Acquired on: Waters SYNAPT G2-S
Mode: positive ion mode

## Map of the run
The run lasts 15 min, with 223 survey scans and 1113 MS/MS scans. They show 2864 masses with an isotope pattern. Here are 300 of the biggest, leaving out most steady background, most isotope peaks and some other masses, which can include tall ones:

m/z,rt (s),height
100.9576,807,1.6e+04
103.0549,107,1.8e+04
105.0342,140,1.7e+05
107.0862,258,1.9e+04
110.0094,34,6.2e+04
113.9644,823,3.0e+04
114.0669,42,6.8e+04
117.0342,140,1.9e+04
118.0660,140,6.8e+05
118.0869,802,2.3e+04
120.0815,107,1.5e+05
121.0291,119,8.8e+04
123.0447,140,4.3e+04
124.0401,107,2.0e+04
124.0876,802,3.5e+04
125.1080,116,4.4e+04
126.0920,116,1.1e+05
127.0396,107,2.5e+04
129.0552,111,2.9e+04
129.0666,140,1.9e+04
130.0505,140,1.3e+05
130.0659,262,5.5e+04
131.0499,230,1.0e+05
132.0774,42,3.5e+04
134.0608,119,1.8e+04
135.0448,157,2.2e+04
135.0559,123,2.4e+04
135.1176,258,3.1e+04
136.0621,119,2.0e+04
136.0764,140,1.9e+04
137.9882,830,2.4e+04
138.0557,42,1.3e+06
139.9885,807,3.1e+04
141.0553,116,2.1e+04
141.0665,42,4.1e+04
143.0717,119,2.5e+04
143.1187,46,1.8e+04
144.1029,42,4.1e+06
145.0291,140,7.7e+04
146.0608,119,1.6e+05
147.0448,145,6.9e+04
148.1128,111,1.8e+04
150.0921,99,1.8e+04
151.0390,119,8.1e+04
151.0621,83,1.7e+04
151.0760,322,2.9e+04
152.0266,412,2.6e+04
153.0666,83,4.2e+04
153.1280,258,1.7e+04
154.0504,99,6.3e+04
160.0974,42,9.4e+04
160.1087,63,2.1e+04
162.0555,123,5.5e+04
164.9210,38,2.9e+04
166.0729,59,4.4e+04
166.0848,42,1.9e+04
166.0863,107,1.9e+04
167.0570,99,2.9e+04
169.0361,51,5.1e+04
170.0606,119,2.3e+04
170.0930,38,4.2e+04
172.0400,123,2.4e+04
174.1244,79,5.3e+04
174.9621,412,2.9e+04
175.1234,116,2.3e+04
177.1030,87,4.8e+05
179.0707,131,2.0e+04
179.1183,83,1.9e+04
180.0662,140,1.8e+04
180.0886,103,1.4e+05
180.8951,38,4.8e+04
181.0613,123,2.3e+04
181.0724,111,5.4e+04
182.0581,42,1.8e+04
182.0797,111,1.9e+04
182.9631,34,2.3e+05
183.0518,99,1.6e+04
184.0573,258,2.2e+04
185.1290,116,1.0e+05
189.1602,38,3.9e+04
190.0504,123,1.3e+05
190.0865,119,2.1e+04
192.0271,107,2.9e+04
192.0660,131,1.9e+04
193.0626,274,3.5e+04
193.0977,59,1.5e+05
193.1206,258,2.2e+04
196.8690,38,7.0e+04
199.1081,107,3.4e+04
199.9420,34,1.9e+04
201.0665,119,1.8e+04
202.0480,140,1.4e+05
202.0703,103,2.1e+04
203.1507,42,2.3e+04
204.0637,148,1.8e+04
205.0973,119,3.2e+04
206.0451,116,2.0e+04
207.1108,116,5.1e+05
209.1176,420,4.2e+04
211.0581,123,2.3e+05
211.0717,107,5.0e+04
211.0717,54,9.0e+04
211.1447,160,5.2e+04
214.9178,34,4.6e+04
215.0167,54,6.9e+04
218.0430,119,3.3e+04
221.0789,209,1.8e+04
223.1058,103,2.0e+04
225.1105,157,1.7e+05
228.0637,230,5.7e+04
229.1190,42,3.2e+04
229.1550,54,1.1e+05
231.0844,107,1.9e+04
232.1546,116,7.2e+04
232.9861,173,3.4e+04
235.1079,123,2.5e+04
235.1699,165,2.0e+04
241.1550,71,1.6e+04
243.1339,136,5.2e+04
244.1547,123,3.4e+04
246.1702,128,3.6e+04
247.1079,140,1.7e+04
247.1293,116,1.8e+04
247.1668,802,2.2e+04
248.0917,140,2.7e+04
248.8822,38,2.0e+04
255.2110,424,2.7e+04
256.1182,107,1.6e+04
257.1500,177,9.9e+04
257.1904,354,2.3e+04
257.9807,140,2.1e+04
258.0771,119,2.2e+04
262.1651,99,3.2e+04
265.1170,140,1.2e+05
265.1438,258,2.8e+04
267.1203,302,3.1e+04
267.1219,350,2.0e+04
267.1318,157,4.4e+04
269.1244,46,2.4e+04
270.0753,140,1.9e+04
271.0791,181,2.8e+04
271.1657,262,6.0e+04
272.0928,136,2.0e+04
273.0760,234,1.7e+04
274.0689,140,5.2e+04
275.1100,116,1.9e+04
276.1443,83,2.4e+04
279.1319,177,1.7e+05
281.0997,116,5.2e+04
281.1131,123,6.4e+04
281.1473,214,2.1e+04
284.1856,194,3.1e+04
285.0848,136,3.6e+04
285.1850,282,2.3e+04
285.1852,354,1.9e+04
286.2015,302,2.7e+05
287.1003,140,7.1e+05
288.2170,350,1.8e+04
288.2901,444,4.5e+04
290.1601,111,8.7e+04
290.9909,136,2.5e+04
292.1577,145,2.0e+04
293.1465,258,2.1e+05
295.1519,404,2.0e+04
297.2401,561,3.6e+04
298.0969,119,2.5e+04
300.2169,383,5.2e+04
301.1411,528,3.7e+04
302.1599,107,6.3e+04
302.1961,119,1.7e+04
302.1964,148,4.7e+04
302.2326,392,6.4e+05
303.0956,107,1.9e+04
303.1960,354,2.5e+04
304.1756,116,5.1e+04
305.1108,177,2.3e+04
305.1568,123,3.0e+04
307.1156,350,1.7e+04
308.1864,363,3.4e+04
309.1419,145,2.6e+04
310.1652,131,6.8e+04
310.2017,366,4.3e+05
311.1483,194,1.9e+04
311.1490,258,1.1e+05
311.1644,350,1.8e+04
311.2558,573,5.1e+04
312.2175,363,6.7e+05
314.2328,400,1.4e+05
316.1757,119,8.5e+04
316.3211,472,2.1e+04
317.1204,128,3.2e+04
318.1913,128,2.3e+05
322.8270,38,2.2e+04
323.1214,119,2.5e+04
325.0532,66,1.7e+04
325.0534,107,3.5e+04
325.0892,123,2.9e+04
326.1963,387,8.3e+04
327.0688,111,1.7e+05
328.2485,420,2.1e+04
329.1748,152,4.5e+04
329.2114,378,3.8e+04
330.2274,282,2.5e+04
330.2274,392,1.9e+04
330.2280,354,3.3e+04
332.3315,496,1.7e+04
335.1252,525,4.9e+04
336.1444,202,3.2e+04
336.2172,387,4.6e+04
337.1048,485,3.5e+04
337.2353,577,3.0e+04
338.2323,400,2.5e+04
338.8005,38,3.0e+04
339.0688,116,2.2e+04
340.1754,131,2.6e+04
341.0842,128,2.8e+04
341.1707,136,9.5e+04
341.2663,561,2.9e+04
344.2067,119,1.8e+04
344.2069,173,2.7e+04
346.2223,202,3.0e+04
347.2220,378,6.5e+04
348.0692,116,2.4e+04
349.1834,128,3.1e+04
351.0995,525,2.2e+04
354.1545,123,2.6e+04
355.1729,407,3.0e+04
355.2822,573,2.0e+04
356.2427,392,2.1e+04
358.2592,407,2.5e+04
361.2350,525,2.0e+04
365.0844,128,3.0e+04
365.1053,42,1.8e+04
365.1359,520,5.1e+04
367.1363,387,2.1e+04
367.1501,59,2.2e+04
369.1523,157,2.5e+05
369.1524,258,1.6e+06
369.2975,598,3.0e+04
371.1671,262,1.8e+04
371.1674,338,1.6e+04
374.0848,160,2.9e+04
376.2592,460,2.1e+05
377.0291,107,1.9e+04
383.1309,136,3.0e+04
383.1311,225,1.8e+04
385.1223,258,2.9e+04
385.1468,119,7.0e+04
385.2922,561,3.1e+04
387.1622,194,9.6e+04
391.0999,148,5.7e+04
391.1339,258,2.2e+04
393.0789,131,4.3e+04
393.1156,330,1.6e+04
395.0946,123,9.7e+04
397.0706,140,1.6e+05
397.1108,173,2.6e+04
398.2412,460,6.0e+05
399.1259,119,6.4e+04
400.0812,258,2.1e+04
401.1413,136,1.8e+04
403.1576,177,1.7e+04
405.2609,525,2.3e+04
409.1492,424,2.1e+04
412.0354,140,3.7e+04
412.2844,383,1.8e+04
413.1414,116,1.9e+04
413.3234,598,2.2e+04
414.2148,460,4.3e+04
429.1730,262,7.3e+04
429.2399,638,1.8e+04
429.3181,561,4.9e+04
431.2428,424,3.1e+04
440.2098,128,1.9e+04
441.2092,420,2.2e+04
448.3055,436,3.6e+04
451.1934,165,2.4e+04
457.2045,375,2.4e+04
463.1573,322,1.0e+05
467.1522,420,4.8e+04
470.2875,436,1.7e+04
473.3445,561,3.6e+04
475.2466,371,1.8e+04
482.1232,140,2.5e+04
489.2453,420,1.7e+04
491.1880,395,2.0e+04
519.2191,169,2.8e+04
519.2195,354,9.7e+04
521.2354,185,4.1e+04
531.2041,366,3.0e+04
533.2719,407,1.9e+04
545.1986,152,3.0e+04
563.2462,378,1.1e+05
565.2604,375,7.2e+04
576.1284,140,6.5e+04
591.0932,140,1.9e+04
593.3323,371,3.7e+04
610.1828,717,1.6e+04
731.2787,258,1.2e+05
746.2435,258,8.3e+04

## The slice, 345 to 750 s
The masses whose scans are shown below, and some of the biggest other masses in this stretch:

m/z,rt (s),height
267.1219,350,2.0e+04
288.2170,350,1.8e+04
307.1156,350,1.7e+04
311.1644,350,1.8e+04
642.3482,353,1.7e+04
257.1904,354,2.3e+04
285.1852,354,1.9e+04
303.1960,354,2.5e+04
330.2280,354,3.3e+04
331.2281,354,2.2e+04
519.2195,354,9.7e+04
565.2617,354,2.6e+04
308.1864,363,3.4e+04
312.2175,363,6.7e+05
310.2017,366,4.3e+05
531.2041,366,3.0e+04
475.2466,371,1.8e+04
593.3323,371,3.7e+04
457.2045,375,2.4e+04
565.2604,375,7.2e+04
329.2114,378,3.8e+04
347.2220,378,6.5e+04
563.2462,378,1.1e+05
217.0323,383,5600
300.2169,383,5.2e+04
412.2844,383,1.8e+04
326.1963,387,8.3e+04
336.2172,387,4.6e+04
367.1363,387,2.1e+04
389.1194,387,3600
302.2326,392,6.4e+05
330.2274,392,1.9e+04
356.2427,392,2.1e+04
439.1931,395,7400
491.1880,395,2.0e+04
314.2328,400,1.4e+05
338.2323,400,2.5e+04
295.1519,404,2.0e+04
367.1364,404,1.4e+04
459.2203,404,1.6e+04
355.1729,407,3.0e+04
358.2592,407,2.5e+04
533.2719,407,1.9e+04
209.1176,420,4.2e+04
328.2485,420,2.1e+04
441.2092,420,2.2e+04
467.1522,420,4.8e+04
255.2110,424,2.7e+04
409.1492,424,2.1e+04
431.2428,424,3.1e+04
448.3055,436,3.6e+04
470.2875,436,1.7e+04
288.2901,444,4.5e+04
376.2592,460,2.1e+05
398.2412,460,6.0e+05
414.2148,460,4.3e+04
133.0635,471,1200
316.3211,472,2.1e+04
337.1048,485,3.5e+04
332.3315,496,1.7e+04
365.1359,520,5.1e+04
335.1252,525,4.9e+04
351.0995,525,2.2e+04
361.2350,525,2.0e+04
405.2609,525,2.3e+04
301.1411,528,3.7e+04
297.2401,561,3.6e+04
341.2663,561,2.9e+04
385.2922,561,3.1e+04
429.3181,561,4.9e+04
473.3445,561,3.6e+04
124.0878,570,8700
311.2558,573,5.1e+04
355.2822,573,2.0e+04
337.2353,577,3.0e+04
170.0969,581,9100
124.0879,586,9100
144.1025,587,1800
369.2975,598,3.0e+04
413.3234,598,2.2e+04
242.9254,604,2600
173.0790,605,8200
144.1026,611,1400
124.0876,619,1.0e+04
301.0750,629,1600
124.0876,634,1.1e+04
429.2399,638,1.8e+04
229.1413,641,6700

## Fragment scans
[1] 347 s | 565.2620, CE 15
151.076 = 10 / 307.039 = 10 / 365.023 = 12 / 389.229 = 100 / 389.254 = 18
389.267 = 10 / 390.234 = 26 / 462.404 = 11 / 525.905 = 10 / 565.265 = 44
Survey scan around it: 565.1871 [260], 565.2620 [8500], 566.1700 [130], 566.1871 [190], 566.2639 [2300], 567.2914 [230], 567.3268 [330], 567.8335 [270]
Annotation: Tentative composition C27H42NaO11+.
Assigned peaks:
151.076 C9H11O2+
389.229 C21H34NaO5+ loss of C6H8O6
565.265 precursor

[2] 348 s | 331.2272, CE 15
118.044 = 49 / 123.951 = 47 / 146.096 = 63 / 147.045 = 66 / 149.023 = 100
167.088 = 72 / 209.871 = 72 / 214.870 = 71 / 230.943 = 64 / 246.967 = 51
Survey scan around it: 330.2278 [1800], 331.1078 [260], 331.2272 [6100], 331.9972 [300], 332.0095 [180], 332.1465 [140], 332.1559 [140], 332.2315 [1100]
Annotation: The ion is C21H31O3+. A better scan would help confirm this. Much of the strong signal is not assigned to this ion.

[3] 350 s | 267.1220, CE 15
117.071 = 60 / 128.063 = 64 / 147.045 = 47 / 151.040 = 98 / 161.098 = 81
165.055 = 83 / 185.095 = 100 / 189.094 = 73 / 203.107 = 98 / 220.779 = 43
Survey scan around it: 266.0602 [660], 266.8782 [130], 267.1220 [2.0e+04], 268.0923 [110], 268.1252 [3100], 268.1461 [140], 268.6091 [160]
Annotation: Tentative composition C14H19O5+. Much of the strong signal is not assigned to this ion.

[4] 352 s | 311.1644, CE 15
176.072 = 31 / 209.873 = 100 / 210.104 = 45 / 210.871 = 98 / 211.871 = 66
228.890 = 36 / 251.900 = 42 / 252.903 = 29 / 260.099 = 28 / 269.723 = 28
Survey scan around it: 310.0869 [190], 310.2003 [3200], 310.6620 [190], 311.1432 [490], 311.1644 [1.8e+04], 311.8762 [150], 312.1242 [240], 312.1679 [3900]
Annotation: Tentative composition C20H23O3+. A better scan would help confirm this. Much of the strong signal is not assigned to this ion.

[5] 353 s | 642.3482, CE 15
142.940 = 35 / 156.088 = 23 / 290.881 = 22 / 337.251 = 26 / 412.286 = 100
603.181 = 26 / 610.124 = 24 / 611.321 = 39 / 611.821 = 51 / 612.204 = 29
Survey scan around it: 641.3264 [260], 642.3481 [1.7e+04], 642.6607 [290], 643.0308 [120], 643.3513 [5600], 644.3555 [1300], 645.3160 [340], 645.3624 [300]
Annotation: The ion is C32H52NO12+. A better scan would help confirm this.

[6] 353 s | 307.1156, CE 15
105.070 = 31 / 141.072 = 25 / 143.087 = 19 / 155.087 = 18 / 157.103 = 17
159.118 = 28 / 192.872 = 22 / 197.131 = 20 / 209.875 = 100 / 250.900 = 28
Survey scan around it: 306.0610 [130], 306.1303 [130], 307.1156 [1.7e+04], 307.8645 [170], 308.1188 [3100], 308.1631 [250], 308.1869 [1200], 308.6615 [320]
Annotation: Low-mass fragments fit 155.087 C12H11+, 143.087 C11H11+, 105.070 C8H9+. Formula: undetermined. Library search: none.

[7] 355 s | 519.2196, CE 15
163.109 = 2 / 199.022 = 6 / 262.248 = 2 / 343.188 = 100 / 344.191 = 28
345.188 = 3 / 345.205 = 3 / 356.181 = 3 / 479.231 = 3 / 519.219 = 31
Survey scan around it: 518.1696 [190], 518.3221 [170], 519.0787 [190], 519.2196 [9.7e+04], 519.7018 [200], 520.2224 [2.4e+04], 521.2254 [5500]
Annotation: Ion C25H36NaO10+, likely [M+Na]+ of C25H36O10; structure open.
Assigned peaks:
343.188 C19H28NaO4+ loss of C6H8O6
519.219 precursor

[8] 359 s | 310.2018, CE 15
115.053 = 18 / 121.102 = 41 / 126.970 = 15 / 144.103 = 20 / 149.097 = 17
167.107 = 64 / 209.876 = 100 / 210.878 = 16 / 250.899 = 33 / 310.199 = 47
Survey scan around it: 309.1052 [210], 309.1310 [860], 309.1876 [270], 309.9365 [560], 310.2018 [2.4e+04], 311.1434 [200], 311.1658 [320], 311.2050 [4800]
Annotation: Tentative composition C17H28NO4+.
Assigned peaks:
115.053 C9H7+
121.102 C9H13+ loss of C8H15NO4
144.103 C7H14NO2+ loss of C10H14O2
149.097 C10H13O+ loss of C7H15NO3
167.107 C10H15O2+ loss of C7H13NO2
310.199 precursor

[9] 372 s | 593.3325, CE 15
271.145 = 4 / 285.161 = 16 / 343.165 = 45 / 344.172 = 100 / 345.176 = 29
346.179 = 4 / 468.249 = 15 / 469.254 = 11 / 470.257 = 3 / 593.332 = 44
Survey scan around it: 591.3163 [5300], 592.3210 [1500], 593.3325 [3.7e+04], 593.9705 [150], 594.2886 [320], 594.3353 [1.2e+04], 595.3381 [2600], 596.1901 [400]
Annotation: Ion C33H45N4O6+, likely [M+H]+ of C33H44N4O6; structure open. Class: Tetrapyrroles and derivatives.
Possible structures for C33H44N4O6 [M+H]+ (probability):
0.16 CCC1=C(C)C(Cc2[nH]c(C=C3N=C(CC4NC(=O)C(C)C4CC)C(C)=C3CCC(=O)O)c(CCC(=O)O)c2C)NC1=O (in silico)
0.84 not listed
Assigned peaks:
271.145 C16H19N2O2+
285.161 C17H21N2O2+
343.165 C19H23N2O4+
468.249 C26H34N3O5+ loss of C7H11NO
593.332 precursor

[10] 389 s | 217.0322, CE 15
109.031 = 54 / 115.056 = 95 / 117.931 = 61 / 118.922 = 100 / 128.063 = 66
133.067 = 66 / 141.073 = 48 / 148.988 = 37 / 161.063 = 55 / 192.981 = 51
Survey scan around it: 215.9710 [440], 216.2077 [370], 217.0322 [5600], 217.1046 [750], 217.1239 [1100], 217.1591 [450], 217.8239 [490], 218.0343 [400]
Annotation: Formula: undetermined. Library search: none. The spectrum may be mixed.

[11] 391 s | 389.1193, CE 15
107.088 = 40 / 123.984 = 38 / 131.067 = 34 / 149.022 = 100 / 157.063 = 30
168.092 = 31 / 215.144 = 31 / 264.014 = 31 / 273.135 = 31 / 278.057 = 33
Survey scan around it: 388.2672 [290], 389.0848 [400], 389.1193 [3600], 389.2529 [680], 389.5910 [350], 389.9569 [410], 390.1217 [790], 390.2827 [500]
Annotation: Tentative composition C20H21O8+. A better scan would help confirm this. Much of the strong signal is not assigned to this ion. The spectrum may be mixed.

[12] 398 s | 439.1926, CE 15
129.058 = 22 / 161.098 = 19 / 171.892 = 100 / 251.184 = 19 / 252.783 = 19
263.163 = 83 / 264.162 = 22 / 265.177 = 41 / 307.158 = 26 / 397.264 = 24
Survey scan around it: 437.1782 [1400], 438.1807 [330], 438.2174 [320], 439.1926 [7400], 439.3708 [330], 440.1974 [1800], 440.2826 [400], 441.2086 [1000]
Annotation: Neutral losses: C6H8O6 to 263.163. Formula: undetermined. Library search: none.

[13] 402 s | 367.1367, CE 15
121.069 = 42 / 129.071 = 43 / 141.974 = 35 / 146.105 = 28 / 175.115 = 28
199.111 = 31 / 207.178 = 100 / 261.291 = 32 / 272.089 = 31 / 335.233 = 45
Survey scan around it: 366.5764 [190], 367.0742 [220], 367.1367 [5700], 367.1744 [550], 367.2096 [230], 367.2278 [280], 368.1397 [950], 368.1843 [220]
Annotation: Low-mass fragments fit 129.071 C10H9+. Formula: undetermined. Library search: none.

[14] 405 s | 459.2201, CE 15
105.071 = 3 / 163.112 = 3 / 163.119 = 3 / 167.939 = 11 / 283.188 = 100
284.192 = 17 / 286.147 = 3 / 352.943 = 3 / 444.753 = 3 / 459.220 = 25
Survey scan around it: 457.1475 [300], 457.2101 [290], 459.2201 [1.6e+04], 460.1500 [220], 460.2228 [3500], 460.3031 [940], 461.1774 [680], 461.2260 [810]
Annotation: Ion C20H36NaO10+, likely [M+Na]+ of C20H36O10; structure open. A better scan would help confirm this.
Assigned peaks:
283.188 C14H28NaO4+ loss of C6H8O6
459.220 precursor

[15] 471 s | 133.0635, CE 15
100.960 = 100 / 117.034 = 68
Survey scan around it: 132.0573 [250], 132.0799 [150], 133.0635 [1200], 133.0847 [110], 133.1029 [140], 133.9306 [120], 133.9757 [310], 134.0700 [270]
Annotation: Tentative composition C9H9O+. May be an in-source fragment. Much of the strong signal is not assigned to this ion. The spectrum may be mixed.

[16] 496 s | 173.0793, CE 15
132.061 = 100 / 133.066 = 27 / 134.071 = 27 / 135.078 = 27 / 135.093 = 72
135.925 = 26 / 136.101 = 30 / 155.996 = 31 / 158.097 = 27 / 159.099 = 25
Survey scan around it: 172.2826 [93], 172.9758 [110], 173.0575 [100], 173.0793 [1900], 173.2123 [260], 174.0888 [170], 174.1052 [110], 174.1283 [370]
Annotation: Formula: undetermined. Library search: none. The spectrum may be mixed.

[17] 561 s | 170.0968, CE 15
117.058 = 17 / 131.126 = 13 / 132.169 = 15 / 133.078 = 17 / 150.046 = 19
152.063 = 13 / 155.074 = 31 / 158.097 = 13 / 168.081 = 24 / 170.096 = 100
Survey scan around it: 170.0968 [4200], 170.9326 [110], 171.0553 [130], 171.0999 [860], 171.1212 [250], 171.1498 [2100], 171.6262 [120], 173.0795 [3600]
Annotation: Tentative composition C12H12N+.

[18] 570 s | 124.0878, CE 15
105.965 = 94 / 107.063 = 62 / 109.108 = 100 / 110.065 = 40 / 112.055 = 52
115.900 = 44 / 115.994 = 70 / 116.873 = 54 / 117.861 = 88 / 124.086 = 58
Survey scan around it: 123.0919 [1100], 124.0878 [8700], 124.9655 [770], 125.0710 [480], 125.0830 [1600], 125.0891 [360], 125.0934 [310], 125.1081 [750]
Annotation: Tentative composition C6H10N3+. A better scan would help confirm this. Much of the strong signal is not assigned to this ion.

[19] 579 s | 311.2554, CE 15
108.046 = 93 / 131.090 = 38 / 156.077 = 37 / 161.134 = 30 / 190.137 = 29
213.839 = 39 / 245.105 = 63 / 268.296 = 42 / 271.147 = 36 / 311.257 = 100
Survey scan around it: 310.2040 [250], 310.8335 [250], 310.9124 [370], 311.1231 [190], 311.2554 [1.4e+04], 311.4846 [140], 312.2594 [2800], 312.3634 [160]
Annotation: Low-mass fragments fit 108.046 C6H6NO+. Formula: undetermined. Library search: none.

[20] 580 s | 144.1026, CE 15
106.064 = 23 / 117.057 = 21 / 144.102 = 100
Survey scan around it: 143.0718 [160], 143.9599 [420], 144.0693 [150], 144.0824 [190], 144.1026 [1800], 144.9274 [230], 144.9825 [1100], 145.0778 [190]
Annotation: The ion is C7H14NO2+. A better scan would help confirm this. The spectrum may be mixed.

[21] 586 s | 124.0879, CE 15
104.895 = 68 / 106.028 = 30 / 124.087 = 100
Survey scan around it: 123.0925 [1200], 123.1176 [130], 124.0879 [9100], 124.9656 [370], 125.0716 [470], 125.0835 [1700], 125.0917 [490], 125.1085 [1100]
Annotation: Tentative composition C6H10N3+. A better scan would help confirm this.

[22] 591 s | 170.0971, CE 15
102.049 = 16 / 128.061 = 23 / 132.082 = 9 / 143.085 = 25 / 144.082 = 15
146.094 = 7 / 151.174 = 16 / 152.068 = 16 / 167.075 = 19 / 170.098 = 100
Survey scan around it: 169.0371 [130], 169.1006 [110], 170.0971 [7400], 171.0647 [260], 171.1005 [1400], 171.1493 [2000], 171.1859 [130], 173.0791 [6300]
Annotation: The ion is C12H12N+. A better scan would help confirm this.

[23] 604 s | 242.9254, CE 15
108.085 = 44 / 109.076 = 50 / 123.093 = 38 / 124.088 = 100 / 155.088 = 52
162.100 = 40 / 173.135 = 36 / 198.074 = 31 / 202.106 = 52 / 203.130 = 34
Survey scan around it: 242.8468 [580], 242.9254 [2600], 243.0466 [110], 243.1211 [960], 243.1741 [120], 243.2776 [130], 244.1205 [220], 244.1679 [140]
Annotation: Formula: undetermined. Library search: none. The spectrum may be mixed.

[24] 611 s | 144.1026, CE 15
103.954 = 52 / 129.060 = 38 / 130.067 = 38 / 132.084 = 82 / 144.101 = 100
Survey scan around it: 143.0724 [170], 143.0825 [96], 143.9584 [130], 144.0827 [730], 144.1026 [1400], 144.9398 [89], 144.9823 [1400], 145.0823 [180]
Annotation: Tentative composition C7H14NO2+. The spectrum may be mixed.

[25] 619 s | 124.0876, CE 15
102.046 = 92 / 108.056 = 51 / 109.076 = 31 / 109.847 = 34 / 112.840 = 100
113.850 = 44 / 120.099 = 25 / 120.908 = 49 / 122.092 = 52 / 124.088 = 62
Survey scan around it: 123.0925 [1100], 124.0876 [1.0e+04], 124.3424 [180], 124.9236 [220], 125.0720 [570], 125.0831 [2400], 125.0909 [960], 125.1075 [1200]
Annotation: The ion is C6H10N3+. A better scan would help confirm this. Much of the strong signal is not assigned to this ion.

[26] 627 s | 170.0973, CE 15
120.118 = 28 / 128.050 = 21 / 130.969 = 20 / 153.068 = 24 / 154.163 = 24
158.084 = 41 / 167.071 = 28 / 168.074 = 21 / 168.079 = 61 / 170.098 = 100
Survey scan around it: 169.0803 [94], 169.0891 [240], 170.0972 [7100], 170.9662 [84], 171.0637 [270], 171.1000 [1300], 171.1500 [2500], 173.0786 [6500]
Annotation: The ion is C12H12N+. A better scan would help confirm this. Much of the strong signal is not assigned to this ion.

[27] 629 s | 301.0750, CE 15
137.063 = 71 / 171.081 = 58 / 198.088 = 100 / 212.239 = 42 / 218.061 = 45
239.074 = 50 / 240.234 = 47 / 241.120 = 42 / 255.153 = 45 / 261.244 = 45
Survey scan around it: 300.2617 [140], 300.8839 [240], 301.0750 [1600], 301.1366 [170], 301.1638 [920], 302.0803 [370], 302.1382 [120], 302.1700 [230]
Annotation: The ion is C18H15NaOP+. This ion alone may not settle the call. Much of the strong signal is not assigned to this ion. The spectrum may be mixed.

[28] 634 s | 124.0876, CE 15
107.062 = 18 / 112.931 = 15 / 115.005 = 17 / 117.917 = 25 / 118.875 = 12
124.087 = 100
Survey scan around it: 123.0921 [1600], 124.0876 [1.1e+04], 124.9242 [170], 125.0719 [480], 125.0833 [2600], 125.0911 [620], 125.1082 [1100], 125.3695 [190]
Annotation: The ion is C6H10N3+. A better scan would help confirm this.

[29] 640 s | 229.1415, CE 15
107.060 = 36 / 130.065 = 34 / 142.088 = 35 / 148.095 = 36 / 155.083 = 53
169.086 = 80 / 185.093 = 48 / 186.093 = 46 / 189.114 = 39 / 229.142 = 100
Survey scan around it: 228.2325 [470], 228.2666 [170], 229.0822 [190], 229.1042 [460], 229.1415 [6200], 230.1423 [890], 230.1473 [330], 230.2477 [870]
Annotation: Formula: undetermined. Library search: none.

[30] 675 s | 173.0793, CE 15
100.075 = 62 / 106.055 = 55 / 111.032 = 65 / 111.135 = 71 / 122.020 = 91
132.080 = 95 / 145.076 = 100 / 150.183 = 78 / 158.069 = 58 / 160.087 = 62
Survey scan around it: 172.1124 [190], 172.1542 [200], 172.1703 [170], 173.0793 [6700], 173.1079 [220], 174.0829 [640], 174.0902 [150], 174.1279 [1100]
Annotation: Formula: undetermined. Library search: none.

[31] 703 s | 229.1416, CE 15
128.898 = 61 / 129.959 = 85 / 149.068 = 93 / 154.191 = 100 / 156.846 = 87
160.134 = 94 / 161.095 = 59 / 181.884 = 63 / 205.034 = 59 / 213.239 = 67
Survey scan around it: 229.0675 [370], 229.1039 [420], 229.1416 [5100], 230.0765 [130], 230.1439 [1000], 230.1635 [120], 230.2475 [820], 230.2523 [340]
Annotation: Tentative composition C12H21O4+. The call may need more than this one scan. Much of the strong signal is not assigned to this ion.

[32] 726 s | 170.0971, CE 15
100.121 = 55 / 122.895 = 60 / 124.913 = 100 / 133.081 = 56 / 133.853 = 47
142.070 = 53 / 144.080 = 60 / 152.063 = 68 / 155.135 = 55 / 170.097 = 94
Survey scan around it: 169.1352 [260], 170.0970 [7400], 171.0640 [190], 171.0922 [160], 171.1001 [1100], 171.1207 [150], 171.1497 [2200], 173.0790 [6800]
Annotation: Tentative composition C12H12N+. A better scan would help confirm this. Much of the strong signal is not assigned to this ion.

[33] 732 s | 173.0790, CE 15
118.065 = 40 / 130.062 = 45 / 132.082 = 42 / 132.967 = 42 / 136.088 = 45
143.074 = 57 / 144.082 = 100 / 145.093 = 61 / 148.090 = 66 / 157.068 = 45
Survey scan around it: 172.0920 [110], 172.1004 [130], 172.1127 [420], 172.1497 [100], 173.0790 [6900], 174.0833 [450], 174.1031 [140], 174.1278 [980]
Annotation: Formula: undetermined. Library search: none.

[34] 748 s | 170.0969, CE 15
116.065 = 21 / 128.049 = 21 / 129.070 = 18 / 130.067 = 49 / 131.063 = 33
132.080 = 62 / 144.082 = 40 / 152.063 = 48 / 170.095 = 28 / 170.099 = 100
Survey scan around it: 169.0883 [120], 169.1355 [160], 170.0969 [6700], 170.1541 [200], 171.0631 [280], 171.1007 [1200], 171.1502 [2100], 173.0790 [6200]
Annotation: Tentative composition C12H12N+. A better scan would help confirm this.
Assigned peaks:
128.049 C9H6N+ loss of C3H6
129.070 C10H9+ loss of C2H3N
132.080 C9H10N+ loss of C3H2
144.082 C10H10N+ loss of C2H2
170.095 precursor

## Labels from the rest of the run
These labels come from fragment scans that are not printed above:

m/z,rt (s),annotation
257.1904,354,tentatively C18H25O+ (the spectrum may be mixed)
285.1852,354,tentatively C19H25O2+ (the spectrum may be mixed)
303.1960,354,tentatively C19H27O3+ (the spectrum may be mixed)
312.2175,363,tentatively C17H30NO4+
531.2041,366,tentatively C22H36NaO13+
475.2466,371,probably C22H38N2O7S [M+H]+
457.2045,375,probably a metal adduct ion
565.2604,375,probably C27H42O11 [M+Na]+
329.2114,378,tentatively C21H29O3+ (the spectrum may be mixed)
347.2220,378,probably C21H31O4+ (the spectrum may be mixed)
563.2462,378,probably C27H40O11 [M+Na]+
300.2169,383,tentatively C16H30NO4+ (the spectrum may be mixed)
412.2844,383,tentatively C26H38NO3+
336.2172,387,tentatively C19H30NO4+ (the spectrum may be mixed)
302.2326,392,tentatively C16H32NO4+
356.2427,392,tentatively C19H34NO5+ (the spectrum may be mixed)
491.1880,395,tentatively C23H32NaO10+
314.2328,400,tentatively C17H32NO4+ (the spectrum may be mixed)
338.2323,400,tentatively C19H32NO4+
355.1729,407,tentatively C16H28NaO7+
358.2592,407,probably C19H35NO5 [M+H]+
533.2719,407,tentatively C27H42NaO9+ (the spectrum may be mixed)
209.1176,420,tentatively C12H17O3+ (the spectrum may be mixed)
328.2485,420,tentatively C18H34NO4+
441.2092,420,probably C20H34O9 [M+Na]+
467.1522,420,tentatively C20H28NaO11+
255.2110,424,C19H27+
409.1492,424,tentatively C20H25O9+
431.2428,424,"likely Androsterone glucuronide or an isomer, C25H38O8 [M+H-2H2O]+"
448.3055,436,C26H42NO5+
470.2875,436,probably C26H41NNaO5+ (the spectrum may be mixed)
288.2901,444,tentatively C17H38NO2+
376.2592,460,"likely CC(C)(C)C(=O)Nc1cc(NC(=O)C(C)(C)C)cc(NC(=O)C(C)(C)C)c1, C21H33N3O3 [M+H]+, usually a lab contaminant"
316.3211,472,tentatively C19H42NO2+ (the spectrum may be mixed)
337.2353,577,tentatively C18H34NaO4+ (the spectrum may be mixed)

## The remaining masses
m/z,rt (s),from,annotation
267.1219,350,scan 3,tentatively C14H19O5+ (the spectrum may be mixed)
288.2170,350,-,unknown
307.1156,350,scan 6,unknown
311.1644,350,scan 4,tentatively C20H23O3+ (the spectrum may be mixed)
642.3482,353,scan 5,probably C32H52NO12+
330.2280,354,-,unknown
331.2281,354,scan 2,probably C21H31O3+ (the spectrum may be mixed)
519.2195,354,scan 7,probably C25H36O10 [M+Na]+
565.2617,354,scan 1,tentatively C27H42NaO11+
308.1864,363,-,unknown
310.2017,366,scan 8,tentatively C17H28NO4+
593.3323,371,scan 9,probably C33H44N4O6 [M+H]+
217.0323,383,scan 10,unknown
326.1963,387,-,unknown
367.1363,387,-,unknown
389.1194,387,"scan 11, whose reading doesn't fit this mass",unknown
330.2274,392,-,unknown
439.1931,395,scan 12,unknown
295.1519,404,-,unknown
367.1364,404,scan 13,unknown
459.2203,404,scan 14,probably C20H36O10 [M+Na]+
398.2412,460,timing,"probably [M+Na]+ of the molecule that gives 376.2592 (C21H33N3O3), usually a lab contaminant"
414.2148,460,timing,"probably [M+K]+ of the molecule that gives 376.2592 (C21H33N3O3), usually a lab contaminant"
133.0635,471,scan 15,tentatively C9H9O+ (the spectrum may be mixed)
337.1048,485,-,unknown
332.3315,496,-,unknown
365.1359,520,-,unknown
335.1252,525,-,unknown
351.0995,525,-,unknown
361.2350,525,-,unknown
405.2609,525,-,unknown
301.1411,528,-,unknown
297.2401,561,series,"probably a PEG-type polymer or detergent, in a series 44.026 Da apart in neutral mass"
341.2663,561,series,"probably a PEG-type polymer or detergent, in a series 44.026 Da apart in neutral mass"
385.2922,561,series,"probably a PEG-type polymer or detergent, in a series 44.026 Da apart in neutral mass"
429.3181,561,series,"probably a PEG-type polymer or detergent, in a series 44.026 Da apart in neutral mass"
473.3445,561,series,"probably a PEG-type polymer or detergent, in a series 44.026 Da apart in neutral mass"
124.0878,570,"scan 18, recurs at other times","tentatively C6H10N3+ (the spectrum may be mixed) (perhaps background, or a peak's tail)"
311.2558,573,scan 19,unknown
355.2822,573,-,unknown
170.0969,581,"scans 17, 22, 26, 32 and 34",tentatively C12H12N+
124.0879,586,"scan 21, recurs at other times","tentatively C6H10N3+ (perhaps background, or a peak's tail)"
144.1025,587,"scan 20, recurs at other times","probably C7H14NO2+ (the spectrum may be mixed) (perhaps background, or a peak's tail)"
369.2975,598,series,"probably a PEG-type polymer or detergent, in a series 44.026 Da apart in neutral mass"
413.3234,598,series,"probably a PEG-type polymer or detergent, in a series 44.026 Da apart in neutral mass"
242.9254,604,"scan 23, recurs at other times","unknown (perhaps background, or a peak's tail)"
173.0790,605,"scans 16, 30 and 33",unknown
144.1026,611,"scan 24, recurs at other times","tentatively C7H14NO2+ (the spectrum may be mixed) (perhaps background, or a peak's tail)"
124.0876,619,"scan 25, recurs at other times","probably C6H10N3+ (the spectrum may be mixed) (perhaps background, or a peak's tail)"
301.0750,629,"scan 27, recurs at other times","probably C18H15NaOP+ (the spectrum may be mixed) (perhaps background, or a peak's tail)"
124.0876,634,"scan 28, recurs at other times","probably C6H10N3+ (perhaps background, or a peak's tail)"
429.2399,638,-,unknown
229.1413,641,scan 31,tentatively C12H21O4+ (the spectrum may be mixed)

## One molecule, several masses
- At 460 s, 3 masses probably come from one molecule, likely CC(C)(C)C(=O)Nc1cc(NC(=O)C(C)(C)C)cc(NC(=O)C(C)(C)C)c1 (C21H33N3O3), usually a lab contaminant: 376.2592 [M+H]+, 398.2412 [M+Na]+ and 414.2148 [M+K]+.